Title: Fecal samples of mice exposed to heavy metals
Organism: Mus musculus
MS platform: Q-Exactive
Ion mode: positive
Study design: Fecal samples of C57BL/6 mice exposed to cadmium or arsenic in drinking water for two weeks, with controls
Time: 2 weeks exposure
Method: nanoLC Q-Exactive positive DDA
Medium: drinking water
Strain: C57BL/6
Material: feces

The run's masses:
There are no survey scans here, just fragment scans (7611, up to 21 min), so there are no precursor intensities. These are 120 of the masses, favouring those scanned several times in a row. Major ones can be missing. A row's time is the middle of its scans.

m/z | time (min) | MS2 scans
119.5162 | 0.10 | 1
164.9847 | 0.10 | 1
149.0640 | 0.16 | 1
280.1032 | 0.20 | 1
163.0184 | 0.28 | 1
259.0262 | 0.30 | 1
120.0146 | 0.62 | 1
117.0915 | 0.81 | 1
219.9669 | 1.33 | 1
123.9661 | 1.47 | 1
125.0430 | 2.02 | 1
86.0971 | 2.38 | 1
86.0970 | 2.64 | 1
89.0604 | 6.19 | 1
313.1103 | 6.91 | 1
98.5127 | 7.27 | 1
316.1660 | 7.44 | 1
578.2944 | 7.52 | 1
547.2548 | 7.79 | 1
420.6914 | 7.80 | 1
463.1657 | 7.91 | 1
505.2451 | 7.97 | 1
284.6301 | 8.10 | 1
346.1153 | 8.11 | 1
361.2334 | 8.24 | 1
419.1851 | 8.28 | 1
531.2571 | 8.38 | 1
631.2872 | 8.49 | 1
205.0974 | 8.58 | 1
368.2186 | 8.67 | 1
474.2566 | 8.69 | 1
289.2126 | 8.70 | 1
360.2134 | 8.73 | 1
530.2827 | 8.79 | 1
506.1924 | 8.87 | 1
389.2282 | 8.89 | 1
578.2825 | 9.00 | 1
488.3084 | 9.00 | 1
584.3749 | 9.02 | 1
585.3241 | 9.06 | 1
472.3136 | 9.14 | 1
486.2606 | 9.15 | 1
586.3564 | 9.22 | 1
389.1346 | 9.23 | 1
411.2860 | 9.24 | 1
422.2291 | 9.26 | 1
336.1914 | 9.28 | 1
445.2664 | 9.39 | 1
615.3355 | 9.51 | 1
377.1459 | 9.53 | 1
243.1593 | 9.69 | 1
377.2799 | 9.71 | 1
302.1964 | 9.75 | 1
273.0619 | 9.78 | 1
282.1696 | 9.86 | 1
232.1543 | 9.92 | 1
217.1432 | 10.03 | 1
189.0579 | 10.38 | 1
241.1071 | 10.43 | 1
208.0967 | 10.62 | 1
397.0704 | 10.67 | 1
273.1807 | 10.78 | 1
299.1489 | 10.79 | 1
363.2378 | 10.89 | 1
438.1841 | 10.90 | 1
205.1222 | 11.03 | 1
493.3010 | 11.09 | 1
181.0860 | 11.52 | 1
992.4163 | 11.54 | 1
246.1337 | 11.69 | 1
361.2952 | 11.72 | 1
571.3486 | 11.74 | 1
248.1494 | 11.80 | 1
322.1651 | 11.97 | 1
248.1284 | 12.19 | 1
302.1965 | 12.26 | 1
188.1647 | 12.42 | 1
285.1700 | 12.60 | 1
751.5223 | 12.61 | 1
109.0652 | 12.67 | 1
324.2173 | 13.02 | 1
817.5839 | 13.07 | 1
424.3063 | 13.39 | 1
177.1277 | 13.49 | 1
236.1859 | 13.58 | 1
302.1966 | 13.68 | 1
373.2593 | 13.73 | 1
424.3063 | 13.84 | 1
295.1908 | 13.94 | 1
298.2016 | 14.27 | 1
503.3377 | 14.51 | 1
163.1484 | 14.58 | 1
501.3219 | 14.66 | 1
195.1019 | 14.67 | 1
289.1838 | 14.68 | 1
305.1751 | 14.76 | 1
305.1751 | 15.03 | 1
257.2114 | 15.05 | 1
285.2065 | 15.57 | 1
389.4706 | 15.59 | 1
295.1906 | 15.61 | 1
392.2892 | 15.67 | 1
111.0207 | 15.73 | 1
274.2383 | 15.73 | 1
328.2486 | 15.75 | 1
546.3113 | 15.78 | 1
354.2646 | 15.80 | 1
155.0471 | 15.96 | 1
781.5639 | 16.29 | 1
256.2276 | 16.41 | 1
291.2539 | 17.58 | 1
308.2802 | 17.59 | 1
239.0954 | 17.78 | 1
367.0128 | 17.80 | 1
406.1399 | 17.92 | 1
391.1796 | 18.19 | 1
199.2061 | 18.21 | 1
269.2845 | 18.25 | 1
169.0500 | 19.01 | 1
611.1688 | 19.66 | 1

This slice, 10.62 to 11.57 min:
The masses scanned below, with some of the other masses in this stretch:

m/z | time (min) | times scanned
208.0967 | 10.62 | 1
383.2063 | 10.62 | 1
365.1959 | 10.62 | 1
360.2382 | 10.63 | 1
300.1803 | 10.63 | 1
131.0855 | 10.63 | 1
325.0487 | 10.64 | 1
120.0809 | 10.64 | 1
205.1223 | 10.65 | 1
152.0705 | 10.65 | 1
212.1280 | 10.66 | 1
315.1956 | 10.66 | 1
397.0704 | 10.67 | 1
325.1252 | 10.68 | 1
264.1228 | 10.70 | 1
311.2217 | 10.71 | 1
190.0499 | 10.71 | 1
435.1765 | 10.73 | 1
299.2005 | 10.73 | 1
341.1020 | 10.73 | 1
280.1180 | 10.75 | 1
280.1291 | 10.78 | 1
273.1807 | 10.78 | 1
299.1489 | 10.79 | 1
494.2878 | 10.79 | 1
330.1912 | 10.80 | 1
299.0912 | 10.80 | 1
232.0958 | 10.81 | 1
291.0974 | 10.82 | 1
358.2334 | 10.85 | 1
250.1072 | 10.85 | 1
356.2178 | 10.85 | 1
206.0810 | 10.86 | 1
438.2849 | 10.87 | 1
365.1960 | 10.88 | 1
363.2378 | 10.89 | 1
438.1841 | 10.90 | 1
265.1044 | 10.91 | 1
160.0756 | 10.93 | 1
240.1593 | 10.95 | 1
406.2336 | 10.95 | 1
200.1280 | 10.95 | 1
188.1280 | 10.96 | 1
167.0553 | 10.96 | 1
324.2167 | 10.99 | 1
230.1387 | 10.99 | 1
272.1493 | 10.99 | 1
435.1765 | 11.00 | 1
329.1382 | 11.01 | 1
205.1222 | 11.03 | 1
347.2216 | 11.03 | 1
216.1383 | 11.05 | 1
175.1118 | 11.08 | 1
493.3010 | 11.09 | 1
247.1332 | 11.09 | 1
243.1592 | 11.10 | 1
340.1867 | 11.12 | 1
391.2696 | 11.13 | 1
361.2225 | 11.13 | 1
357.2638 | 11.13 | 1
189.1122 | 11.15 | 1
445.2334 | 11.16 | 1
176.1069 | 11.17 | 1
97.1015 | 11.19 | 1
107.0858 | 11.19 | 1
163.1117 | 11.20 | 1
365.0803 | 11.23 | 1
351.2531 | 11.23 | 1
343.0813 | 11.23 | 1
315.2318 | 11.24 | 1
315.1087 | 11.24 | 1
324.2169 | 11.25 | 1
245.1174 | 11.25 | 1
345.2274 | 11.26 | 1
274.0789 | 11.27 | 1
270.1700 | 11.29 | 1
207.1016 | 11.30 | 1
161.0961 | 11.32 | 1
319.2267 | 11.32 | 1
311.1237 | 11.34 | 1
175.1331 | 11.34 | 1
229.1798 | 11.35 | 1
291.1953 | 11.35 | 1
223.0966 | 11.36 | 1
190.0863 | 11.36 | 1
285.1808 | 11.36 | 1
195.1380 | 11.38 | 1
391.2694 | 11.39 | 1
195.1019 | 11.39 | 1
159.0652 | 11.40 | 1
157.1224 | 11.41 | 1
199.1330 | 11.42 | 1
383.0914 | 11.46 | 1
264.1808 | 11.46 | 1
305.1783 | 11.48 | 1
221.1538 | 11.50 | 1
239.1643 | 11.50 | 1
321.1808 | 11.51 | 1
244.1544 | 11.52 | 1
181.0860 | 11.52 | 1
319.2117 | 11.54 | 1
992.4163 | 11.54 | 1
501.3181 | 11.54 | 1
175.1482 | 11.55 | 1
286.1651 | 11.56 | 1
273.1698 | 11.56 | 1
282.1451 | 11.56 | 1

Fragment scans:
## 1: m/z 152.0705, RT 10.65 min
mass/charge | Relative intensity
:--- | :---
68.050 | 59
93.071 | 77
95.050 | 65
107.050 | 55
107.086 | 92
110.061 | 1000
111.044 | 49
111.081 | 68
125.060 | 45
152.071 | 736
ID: Composition C8H10NO2+; not identified further.
Peak assignments:
- 68.050 C4H6N+
- 93.071 C7H9+
- 95.050 C6H7O+
- 107.050 C7H7O+
- 110.061 C6H8NO+
- 111.044 C6H7O2+
- 125.060 C7H9O2+
- 152.071 precursor

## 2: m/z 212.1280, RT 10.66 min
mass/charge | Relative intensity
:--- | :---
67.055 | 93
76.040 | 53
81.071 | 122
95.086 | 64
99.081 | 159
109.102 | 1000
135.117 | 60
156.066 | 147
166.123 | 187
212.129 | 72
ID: Level 3: related to FA 9:2, with +C2H3NO (+57.0215 Da). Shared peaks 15, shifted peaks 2. That gives C11H17NO3 ([M+H]+). The link is tentative.
Peak assignments:
- 67.055 C5H7+
- 81.071 C6H9+
- 95.086 C7H11+
- 99.081 C6H11O+
- 109.102 C8H13+
- 156.066 C7H10NO3+
- 166.123 C10H16NO+
- 212.129 precursor

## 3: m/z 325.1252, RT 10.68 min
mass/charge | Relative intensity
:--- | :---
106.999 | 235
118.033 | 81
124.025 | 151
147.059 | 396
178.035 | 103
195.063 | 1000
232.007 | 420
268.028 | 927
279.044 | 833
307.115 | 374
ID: Best ion formula, uncertain: C14H22NaO7+. This spectrum alone may not be enough to confirm it. Some main peaks are unassigned, so the spectrum may be mixed.

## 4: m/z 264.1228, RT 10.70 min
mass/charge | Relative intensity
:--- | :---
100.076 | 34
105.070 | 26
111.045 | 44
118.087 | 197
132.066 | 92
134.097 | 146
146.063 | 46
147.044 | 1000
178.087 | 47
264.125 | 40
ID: Ion C14H18NO4+, likely [M+H]+ of C14H17NO4; structure open.
Peak assignments:
- 111.045 C6H7O2+
- 118.087 C5H12NO2+
- 132.066 C5H10NO3+
- 134.097 C9H12N+
- 147.044 C9H7O2+
- 178.087 C10H12NO2+
- 264.125 precursor

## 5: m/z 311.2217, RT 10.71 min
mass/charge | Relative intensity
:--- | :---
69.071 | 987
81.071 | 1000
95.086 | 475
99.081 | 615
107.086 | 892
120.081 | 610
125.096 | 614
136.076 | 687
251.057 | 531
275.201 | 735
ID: The ion is best explained as C18H31O4+.
Peak assignments:
- 69.071 C5H9+
- 81.071 C6H9+
- 95.086 C7H11+
- 99.081 C6H11O+
- 107.086 C8H11+
- 125.096 C8H13O+
- 275.201 C18H27O2+

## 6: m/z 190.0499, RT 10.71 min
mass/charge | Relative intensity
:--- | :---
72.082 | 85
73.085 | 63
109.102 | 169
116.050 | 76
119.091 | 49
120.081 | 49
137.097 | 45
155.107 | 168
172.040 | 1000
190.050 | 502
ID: Ion C10H8NO3+, likely [M+H]+ of C10H7NO3; structure open.
Peak assignments:
- 116.050 C8H6N+
- 172.040 C10H6NO2+
- 190.050 precursor

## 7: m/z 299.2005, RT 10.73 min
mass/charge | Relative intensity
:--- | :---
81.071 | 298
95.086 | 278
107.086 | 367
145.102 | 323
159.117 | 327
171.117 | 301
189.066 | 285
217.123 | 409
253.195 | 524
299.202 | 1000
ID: Formula only (level 4): ion C20H27O2+; adduct uncertain.
Peak assignments:
- 81.071 C6H9+
- 95.086 C7H11+
- 107.086 C8H11+
- 145.102 C11H13+
- 159.117 C12H15+
- 171.117 C13H15+
- 217.123 C14H17O2+
- 253.195 C19H25+
- 299.202 precursor

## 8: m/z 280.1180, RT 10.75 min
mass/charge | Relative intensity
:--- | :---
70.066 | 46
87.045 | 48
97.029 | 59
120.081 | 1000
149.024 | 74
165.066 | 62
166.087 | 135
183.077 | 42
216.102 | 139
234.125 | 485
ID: Ion C14H18NO5+, likely [M+H]+ of C14H17NO5; structure open. Likely class: Carboxylic acids and derivatives.
Peak assignments:
- 70.066 C4H8N+
- 87.045 C4H7O2+
- 97.029 C5H5O2+
- 120.081 C8H10N+
- 149.024 C8H5O3+
- 166.087 C9H12NO2+
- 216.102 C13H14NO2+

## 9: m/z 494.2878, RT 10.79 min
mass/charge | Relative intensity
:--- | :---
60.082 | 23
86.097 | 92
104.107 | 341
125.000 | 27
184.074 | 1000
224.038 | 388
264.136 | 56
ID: Composition C23H45NO8P+; not identified further. Likely class: Glycerophospholipids.
Peak assignments:
- 86.097 C5H12N+
- 104.107 C5H14NO+
- 184.074 C5H15NO4P+
- 264.136 C11H23NO4P+

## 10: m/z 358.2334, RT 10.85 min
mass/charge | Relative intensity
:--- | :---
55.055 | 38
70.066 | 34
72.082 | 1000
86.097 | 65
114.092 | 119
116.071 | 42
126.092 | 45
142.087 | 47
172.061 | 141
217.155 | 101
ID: Best ion formula, uncertain: C17H32N3O5+.
Peak assignments:
- 72.082 C4H10N+
- 86.097 C5H12N+
- 114.092 C6H12NO+
- 116.071 C5H10NO2+
- 126.092 C7H12NO+
- 142.087 C7H12NO2+
- 172.061 C7H10NO4+
- 217.155 C10H21N2O3+

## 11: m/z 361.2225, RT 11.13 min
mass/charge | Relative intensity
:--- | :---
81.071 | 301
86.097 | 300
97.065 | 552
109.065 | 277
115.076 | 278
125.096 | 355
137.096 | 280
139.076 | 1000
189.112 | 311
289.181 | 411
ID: By mass alone: 115.076 C6H11O2+, 109.065 C7H9O+, 97.065 C6H9O+, 86.097 C5H12N+, 81.071 C6H9+. Commonly read as 86.097 (leucine or isoleucine immonium), though other structures fit.

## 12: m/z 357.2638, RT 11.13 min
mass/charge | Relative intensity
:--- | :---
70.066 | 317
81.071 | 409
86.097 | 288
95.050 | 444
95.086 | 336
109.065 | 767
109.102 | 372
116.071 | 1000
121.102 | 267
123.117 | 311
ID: By mass alone: 123.117 C9H15+, 121.102 C9H13+, 116.071 C5H10NO2+, 109.102 C8H13+, 109.065 C7H9O+, 95.086 C7H11+, 95.050 C6H7O+, 86.097 C5H12N+, 81.071 C6H9+, 70.066 C4H8N+. Commonly read as 86.097 (leucine or isoleucine immonium), 70.066 (proline immonium), though other structures fit.

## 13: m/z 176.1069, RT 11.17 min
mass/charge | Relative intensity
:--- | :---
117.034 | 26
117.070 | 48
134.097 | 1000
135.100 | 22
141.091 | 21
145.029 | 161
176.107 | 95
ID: Ion C11H14NO+, likely [M+H]+ of C11H13NO; structure open.
Peak assignments:
- 117.070 C9H9+
- 134.097 C9H12N+
- 176.107 precursor

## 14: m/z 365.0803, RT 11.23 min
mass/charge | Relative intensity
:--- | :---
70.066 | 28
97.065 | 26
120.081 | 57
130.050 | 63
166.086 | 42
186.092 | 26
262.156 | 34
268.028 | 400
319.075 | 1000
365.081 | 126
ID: Best ion formula, uncertain: C16H17N2O6S+. Another ion of the same compound would help confirm this.
Peak assignments:
- 120.081 C8H10N+
- 130.050 C5H8NO3+
- 166.086 C9H12NO2+
- 268.028 C11H10NO5S+
- 319.075 C15H15N2O4S+
- 365.081 precursor

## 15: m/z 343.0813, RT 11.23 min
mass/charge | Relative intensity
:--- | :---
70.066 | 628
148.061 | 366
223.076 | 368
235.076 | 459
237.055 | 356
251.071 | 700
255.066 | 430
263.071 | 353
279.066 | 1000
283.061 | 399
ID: Formula candidates: C10H19N2O9S+, score 0.18. Mass differences fit C2H4O2 to 283.061, CH2O2 + H2O to 279.066. By mass alone: 70.066 C4H8N+. Commonly read as 70.066 (proline immonium), though other structures fit.

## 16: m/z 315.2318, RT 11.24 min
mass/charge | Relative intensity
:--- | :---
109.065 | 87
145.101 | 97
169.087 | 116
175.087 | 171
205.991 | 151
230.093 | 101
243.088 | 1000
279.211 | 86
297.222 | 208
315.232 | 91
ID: Composition C21H31O2+; not identified further. Some main peaks are unassigned, so the spectrum may be mixed.

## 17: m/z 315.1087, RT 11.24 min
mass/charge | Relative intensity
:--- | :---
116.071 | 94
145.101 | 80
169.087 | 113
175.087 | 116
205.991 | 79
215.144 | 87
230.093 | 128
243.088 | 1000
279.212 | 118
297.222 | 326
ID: By mass alone: 145.101 C11H13+, 116.071 C5H10NO2+.

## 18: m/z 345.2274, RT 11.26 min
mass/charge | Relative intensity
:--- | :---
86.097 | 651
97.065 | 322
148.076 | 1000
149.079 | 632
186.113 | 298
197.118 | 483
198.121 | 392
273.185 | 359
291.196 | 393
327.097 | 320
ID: Mass differences fit 3 H2O to 291.196. By mass alone: 97.065 C6H9O+, 86.097 C5H12N+. Commonly read as 86.097 (leucine or isoleucine immonium), though other structures fit.

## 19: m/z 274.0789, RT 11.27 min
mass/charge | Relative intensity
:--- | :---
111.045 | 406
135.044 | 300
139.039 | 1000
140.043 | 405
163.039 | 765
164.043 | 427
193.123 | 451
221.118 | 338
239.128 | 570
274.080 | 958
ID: By mass alone: 111.045 C6H7O2+.

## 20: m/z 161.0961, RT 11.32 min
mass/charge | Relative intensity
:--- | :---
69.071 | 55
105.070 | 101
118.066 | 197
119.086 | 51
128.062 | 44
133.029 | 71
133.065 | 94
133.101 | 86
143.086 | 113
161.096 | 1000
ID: Best ion formula, uncertain: C11H13O+.
Peak assignments:
- 69.071 C5H9+
- 105.070 C8H9+
- 119.086 C9H11+
- 128.062 C10H8+•
- 133.065 C9H9O+
- 133.101 C10H13+
- 143.086 C11H11+
- 161.096 precursor

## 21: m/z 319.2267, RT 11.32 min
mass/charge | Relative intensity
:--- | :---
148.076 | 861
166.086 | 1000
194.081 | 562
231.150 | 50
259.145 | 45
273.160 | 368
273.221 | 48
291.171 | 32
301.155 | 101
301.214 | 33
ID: Composition C20H31O3+; not identified further. A better scan would help confirm this. Some main peaks are unassigned, so the spectrum may be mixed.

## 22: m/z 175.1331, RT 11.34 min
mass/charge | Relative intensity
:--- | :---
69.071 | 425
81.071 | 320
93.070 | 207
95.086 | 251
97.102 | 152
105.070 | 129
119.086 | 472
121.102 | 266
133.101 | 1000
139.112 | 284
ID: Ion C9H19O3+, likely [M+H]+ of C9H18O3; structure open.
Structure candidates for C9H18O3 [M+H]+, most likely first:
- 0.11 9-Hydroxynonanoic acid, O=C(O)CCCCCCCCO
- 0.04 Nonanoic acid, 3-hydroxy-, (S)-, CCCCCCC(O)CC(=O)O
- 0.85 something else
Peak assignments:
- 69.071 C5H9+
- 81.071 C6H9+
- 93.070 C7H9+
- 95.086 C7H11+
- 97.102 C7H13+
- 105.070 C8H9+
- 121.102 C9H13+
- 139.112 C9H15O+

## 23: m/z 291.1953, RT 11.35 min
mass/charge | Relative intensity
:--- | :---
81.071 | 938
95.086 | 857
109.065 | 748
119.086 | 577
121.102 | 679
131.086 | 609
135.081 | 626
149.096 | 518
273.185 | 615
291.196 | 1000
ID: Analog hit: FA 18:3;O2 | [M+H-H2O]+ | delta -2.0157 | -H2. 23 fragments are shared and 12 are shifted. That gives C18H27O3+. Treat the relationship as a lead only.
Peak assignments:
- 81.071 C6H9+
- 95.086 C7H11+
- 109.065 C7H9O+
- 119.086 C9H11+
- 121.102 C9H13+
- 131.086 C10H11+
- 135.081 C9H11O+
- 149.096 C10H13O+
- 273.185 C18H25O2+
- 291.196 precursor

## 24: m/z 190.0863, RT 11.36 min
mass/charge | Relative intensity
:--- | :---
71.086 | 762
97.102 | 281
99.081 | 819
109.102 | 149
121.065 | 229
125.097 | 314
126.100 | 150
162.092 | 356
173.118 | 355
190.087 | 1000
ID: Composition C11H12NO2+; not identified further. A better scan would help confirm this.

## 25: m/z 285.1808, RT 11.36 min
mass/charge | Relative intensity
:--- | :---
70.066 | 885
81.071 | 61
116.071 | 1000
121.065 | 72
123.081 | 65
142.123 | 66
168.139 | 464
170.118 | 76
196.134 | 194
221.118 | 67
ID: Ion C14H25N2O4+, likely [M+H]+ of C14H24N2O4; structure open. Likely class: Carboxylic acids and derivatives.
Peak assignments:
- 70.066 C4H8N+
- 81.071 C6H9+
- 116.071 C5H10NO2+
- 121.065 C8H9O+
- 123.081 C8H11O+
- 142.123 C8H16NO+
- 168.139 C10H18NO+
- 170.118 C9H16NO2+
- 196.134 C11H18NO2+
- 221.118 C13H17O3+

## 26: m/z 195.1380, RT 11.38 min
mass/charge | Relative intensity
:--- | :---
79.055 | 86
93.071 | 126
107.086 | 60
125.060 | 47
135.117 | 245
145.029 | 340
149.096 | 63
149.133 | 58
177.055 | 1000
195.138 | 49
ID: Composition C12H19O2+; not identified further. Some main peaks are unassigned, so the spectrum may be mixed.

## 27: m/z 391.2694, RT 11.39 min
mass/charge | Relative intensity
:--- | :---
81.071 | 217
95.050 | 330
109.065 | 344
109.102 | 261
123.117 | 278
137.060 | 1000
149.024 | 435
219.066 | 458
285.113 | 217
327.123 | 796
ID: Best ion formula, uncertain: C20H39O7+. Another ion of the same compound would help confirm this.
Peak assignments:
- 81.071 C6H9+
- 95.050 C6H7O+
- 109.065 C7H9O+
- 109.102 C8H13+
- 123.117 C9H15+
- 137.060 C8H9O2+
- 149.024 C8H5O3+

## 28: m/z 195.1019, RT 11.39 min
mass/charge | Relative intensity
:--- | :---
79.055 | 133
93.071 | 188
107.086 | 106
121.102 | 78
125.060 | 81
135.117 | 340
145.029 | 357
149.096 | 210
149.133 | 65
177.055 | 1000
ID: Ion C11H15O3+, likely [M+H]+ of C11H14O3; structure open. Some main peaks are unassigned, so the spectrum may be mixed.

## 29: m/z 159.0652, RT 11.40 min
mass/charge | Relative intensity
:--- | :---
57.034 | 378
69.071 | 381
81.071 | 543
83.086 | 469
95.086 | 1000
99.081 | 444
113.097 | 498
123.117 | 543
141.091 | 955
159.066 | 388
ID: Ion C7H11O4+, likely [M+H]+ of C7H10O4; structure open.

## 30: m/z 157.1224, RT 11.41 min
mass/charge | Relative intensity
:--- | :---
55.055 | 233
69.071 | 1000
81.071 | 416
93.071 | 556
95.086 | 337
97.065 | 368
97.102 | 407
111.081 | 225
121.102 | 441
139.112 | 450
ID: [M+H]+ of C9H16O2; a weak lead is Delta-nonalactone, CCCCC1CCCC(=O)O1 or something close to it. Likely class: Lactones.
Structure candidates for C9H16O2 [M+H]+, most likely first:
- 0.14 Delta-nonalactone, CCCCC1CCCC(=O)O1
- 0.14 -Nonanolactone, CCCCCC1CCC(=O)O1
- 0.05 3-Methyl-4-octanolide, CCCCC1OC(=O)CC1C
- 0.03 4-Hydroxynonenal, CCCCCC(O)C=CC=O
- 0.64 something else
Peak assignments:
- 55.055 C4H7+
- 69.071 C5H9+
- 81.071 C6H9+
- 93.071 C7H9+
- 95.086 C7H11+
- 97.065 C6H9O+
- 97.102 C7H13+
- 111.081 C7H11O+
- 121.102 C9H13+
- 139.112 C9H15O+

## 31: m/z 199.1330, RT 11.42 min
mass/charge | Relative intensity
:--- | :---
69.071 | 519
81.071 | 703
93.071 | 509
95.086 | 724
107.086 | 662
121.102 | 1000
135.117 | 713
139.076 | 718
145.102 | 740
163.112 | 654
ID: Ion C11H19O3+, likely [M+H]+ of C11H18O3; structure open.
Peak assignments:
- 69.071 C5H9+
- 81.071 C6H9+
- 93.071 C7H9+
- 95.086 C7H11+
- 107.086 C8H11+
- 121.102 C9H13+
- 135.117 C10H15+
- 139.076 C8H11O2+
- 145.102 C11H13+
- 163.112 C11H15O+

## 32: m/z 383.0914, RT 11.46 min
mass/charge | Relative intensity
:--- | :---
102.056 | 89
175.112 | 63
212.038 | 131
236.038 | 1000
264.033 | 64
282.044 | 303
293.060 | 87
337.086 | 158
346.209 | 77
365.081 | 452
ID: Ion C16H19N2O7S+, likely [M+H]+ of C16H18N2O7S; structure open. Likely class: Carboxylic acids and derivatives.
Peak assignments:
- 102.056 C4H8NO2+
- 175.112 C12H15O+
- 212.038 C9H10NO3S+
- 236.038 C11H10NO3S+
- 264.033 C12H10NO4S+
- 282.044 C12H12NO5S+
- 293.060 C13H13N2O4S+
- 337.086 C15H17N2O5S+
- 365.081 C16H17N2O6S+

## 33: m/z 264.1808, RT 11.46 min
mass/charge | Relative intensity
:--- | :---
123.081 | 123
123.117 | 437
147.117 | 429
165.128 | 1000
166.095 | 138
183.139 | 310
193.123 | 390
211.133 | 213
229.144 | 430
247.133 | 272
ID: Ion C12H26NO5+, likely [M+NH4]+ of C12H22O5; structure open.
Peak assignments:
- 123.081 C8H11O+
- 123.117 C9H15+
- 147.117 C11H15+
- 165.128 C11H17O+
- 183.139 C11H19O2+
- 193.123 C12H17O2+
- 211.133 C12H19O3+
- 229.144 C12H21O4+

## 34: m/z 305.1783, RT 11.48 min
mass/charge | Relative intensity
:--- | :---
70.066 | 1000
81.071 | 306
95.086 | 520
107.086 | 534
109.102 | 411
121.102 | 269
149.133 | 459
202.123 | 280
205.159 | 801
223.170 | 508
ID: Formula candidates: C18H26ClN2+, score 0.31. By mass alone: 149.133 C11H17+, 121.102 C9H13+, 109.102 C8H13+, 107.086 C8H11+, 95.086 C7H11+, 81.071 C6H9+, 70.066 C4H8N+. Commonly read as 70.066 (proline immonium), though other structures fit.

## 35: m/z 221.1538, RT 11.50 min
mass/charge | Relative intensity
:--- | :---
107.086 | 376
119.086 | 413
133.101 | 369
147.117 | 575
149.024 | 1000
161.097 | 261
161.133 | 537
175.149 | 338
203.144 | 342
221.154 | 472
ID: Mass differences fit H2O to 203.144, CH2O2 to 175.149, C2H4O2 to 161.133. By mass alone: 161.133 C12H17+, 147.117 C11H15+, 133.101 C10H13+, 119.086 C9H11+, 107.086 C8H11+.

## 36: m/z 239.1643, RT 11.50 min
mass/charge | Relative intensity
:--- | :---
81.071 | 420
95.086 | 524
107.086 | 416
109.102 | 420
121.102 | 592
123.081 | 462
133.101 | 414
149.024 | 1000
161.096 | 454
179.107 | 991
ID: Ion C14H23O3+, likely [M+H]+ of C14H22O3; structure open.
Peak assignments:
- 81.071 C6H9+
- 95.086 C7H11+
- 107.086 C8H11+
- 109.102 C8H13+
- 121.102 C9H13+
- 123.081 C8H11O+
- 133.101 C10H13+
- 161.096 C11H13O+
- 179.107 C11H15O2+

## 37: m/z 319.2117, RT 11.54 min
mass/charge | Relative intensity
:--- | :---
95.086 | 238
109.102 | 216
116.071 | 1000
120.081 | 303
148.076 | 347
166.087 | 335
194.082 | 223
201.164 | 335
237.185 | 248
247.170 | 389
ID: By mass alone: 120.081 C8H10N+, 116.071 C5H10NO2+, 109.102 C8H13+, 95.086 C7H11+. Commonly read as 120.081 (phenylalanine immonium), though other structures fit.

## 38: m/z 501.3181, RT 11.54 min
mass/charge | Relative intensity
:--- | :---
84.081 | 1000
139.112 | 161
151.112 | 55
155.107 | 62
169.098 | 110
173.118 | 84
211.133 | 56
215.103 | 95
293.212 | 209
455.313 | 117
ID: Best ion formula, uncertain: C25H45N2O8+. Another ion of the same compound would help confirm this.
Peak assignments:
- 84.081 C5H10N+
- 139.112 C9H15O+
- 151.112 C10H15O+
- 155.107 C9H15O2+
- 169.098 C8H13N2O2+
- 173.118 C9H17O3+
- 215.103 C9H15N2O4+
- 293.212 C18H29O3+
- 455.313 C24H43N2O6+

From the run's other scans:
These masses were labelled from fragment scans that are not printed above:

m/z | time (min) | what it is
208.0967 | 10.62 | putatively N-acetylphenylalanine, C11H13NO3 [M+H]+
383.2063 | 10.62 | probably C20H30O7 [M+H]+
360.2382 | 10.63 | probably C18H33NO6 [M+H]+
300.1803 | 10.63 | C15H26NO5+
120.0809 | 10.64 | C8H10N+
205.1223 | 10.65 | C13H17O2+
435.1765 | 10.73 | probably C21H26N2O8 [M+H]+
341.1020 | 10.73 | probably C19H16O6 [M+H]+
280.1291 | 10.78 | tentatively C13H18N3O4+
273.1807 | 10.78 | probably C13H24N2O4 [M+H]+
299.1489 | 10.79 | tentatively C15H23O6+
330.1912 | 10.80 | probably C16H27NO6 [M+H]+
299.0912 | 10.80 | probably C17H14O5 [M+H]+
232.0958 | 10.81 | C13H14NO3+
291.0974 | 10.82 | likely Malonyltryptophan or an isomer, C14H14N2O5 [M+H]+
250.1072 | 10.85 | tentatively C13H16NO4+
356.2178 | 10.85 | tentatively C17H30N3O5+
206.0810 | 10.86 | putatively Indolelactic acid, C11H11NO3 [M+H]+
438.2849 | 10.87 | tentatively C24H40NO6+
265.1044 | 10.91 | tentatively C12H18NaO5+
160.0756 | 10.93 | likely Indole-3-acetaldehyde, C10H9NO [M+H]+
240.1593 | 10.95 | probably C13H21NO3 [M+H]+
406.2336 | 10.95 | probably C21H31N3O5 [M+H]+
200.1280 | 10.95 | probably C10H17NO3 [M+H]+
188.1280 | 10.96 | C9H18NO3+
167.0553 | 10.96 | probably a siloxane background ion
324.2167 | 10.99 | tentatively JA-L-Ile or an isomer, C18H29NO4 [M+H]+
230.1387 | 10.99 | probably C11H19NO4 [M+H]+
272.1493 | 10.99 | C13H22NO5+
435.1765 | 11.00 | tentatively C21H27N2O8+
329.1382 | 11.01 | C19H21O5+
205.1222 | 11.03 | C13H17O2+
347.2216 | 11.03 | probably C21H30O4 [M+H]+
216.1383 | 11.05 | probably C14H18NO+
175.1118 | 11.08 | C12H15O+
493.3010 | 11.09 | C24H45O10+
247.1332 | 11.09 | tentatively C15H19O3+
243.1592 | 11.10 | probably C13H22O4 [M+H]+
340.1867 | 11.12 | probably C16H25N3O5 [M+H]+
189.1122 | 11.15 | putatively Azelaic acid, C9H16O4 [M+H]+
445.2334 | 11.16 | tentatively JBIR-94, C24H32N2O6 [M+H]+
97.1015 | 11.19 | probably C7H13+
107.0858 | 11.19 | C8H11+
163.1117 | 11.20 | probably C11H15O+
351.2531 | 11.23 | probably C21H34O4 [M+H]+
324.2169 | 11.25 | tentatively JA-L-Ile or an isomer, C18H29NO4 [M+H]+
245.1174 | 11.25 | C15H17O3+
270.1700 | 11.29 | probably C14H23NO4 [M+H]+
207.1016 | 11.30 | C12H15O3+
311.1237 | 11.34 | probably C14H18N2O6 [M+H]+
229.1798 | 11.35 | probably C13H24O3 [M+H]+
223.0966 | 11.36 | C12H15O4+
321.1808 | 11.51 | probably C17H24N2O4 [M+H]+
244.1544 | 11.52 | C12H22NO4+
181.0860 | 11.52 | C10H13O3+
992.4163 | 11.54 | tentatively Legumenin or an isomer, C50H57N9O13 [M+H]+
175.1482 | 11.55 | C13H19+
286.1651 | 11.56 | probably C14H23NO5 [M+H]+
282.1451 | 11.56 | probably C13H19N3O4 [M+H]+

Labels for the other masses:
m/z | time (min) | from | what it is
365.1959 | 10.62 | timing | probably [M+H-H2O]+ of the molecule that gives 383.2063 (C20H30O7)
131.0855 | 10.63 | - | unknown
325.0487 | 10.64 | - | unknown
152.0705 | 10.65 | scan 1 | C8H10NO2+
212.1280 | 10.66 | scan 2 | probably C11H17NO3 [M+H]+
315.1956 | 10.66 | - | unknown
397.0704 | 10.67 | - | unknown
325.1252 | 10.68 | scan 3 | tentatively C14H22NaO7+ (the spectrum may be mixed)
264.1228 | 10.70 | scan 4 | probably C14H17NO4 [M+H]+
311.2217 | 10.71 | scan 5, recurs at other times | C18H31O4+ (perhaps background, or a peak's tail)
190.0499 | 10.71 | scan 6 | probably C10H7NO3 [M+H]+
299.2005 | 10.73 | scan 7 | C20H27O2+
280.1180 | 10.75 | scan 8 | probably C14H17NO5 [M+H]+
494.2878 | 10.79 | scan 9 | C23H45NO8P+
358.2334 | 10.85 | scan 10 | tentatively C17H32N3O5+
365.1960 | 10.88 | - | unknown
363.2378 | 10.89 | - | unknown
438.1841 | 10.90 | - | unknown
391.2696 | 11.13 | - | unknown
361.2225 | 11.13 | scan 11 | unknown
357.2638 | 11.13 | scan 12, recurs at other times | unknown (perhaps background, or a peak's tail)
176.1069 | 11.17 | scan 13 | probably C11H13NO [M+H]+
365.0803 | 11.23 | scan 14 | tentatively C16H17N2O6S+
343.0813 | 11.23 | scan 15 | unknown
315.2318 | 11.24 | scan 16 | probably C21H31O2+ (the spectrum may be mixed)
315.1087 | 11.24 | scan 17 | unknown
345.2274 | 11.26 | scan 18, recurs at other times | unknown (perhaps background, or a peak's tail)
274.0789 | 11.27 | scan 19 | unknown
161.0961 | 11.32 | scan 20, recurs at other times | tentatively C11H13O+ (perhaps background, or a peak's tail)
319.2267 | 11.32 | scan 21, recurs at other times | probably C20H31O3+ (the spectrum may be mixed) (perhaps background, or a peak's tail)
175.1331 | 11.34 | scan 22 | probably C9H18O3 [M+H]+
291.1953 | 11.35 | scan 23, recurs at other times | C18H27O3+ (perhaps background, or a peak's tail)
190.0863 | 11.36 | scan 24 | probably C11H12NO2+
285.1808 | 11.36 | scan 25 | probably C14H24N2O4 [M+H]+
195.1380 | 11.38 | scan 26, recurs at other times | probably C12H19O2+ (the spectrum may be mixed) (perhaps background, or a peak's tail)
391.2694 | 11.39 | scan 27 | tentatively C20H39O7+
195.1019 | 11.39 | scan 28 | probably C11H14O3 [M+H]+ (the spectrum may be mixed)
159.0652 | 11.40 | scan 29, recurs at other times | probably C7H10O4 [M+H]+ (perhaps background, or a peak's tail)
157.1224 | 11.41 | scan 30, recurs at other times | tentatively Delta-nonalactone or an isomer, C9H16O2 [M+H]+ (perhaps background, or a peak's tail)
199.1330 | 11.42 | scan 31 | probably C11H18O3 [M+H]+
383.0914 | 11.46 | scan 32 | probably C16H18N2O7S [M+H]+
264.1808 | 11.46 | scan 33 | probably C12H22O5 [M+NH4]+
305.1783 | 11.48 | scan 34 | unknown
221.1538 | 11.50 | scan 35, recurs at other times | unknown (perhaps background, or a peak's tail)
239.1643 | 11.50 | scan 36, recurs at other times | probably C14H22O3 [M+H]+ (perhaps background, or a peak's tail)
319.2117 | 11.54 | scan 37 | unknown
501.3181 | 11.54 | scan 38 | tentatively C25H45N2O8+
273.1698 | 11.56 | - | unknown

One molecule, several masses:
- At 10.62 min, 2 masses probably come from one molecule, C20H30O7: 383.2063 [M+H]+ and 365.1959 [M+H-H2O]+.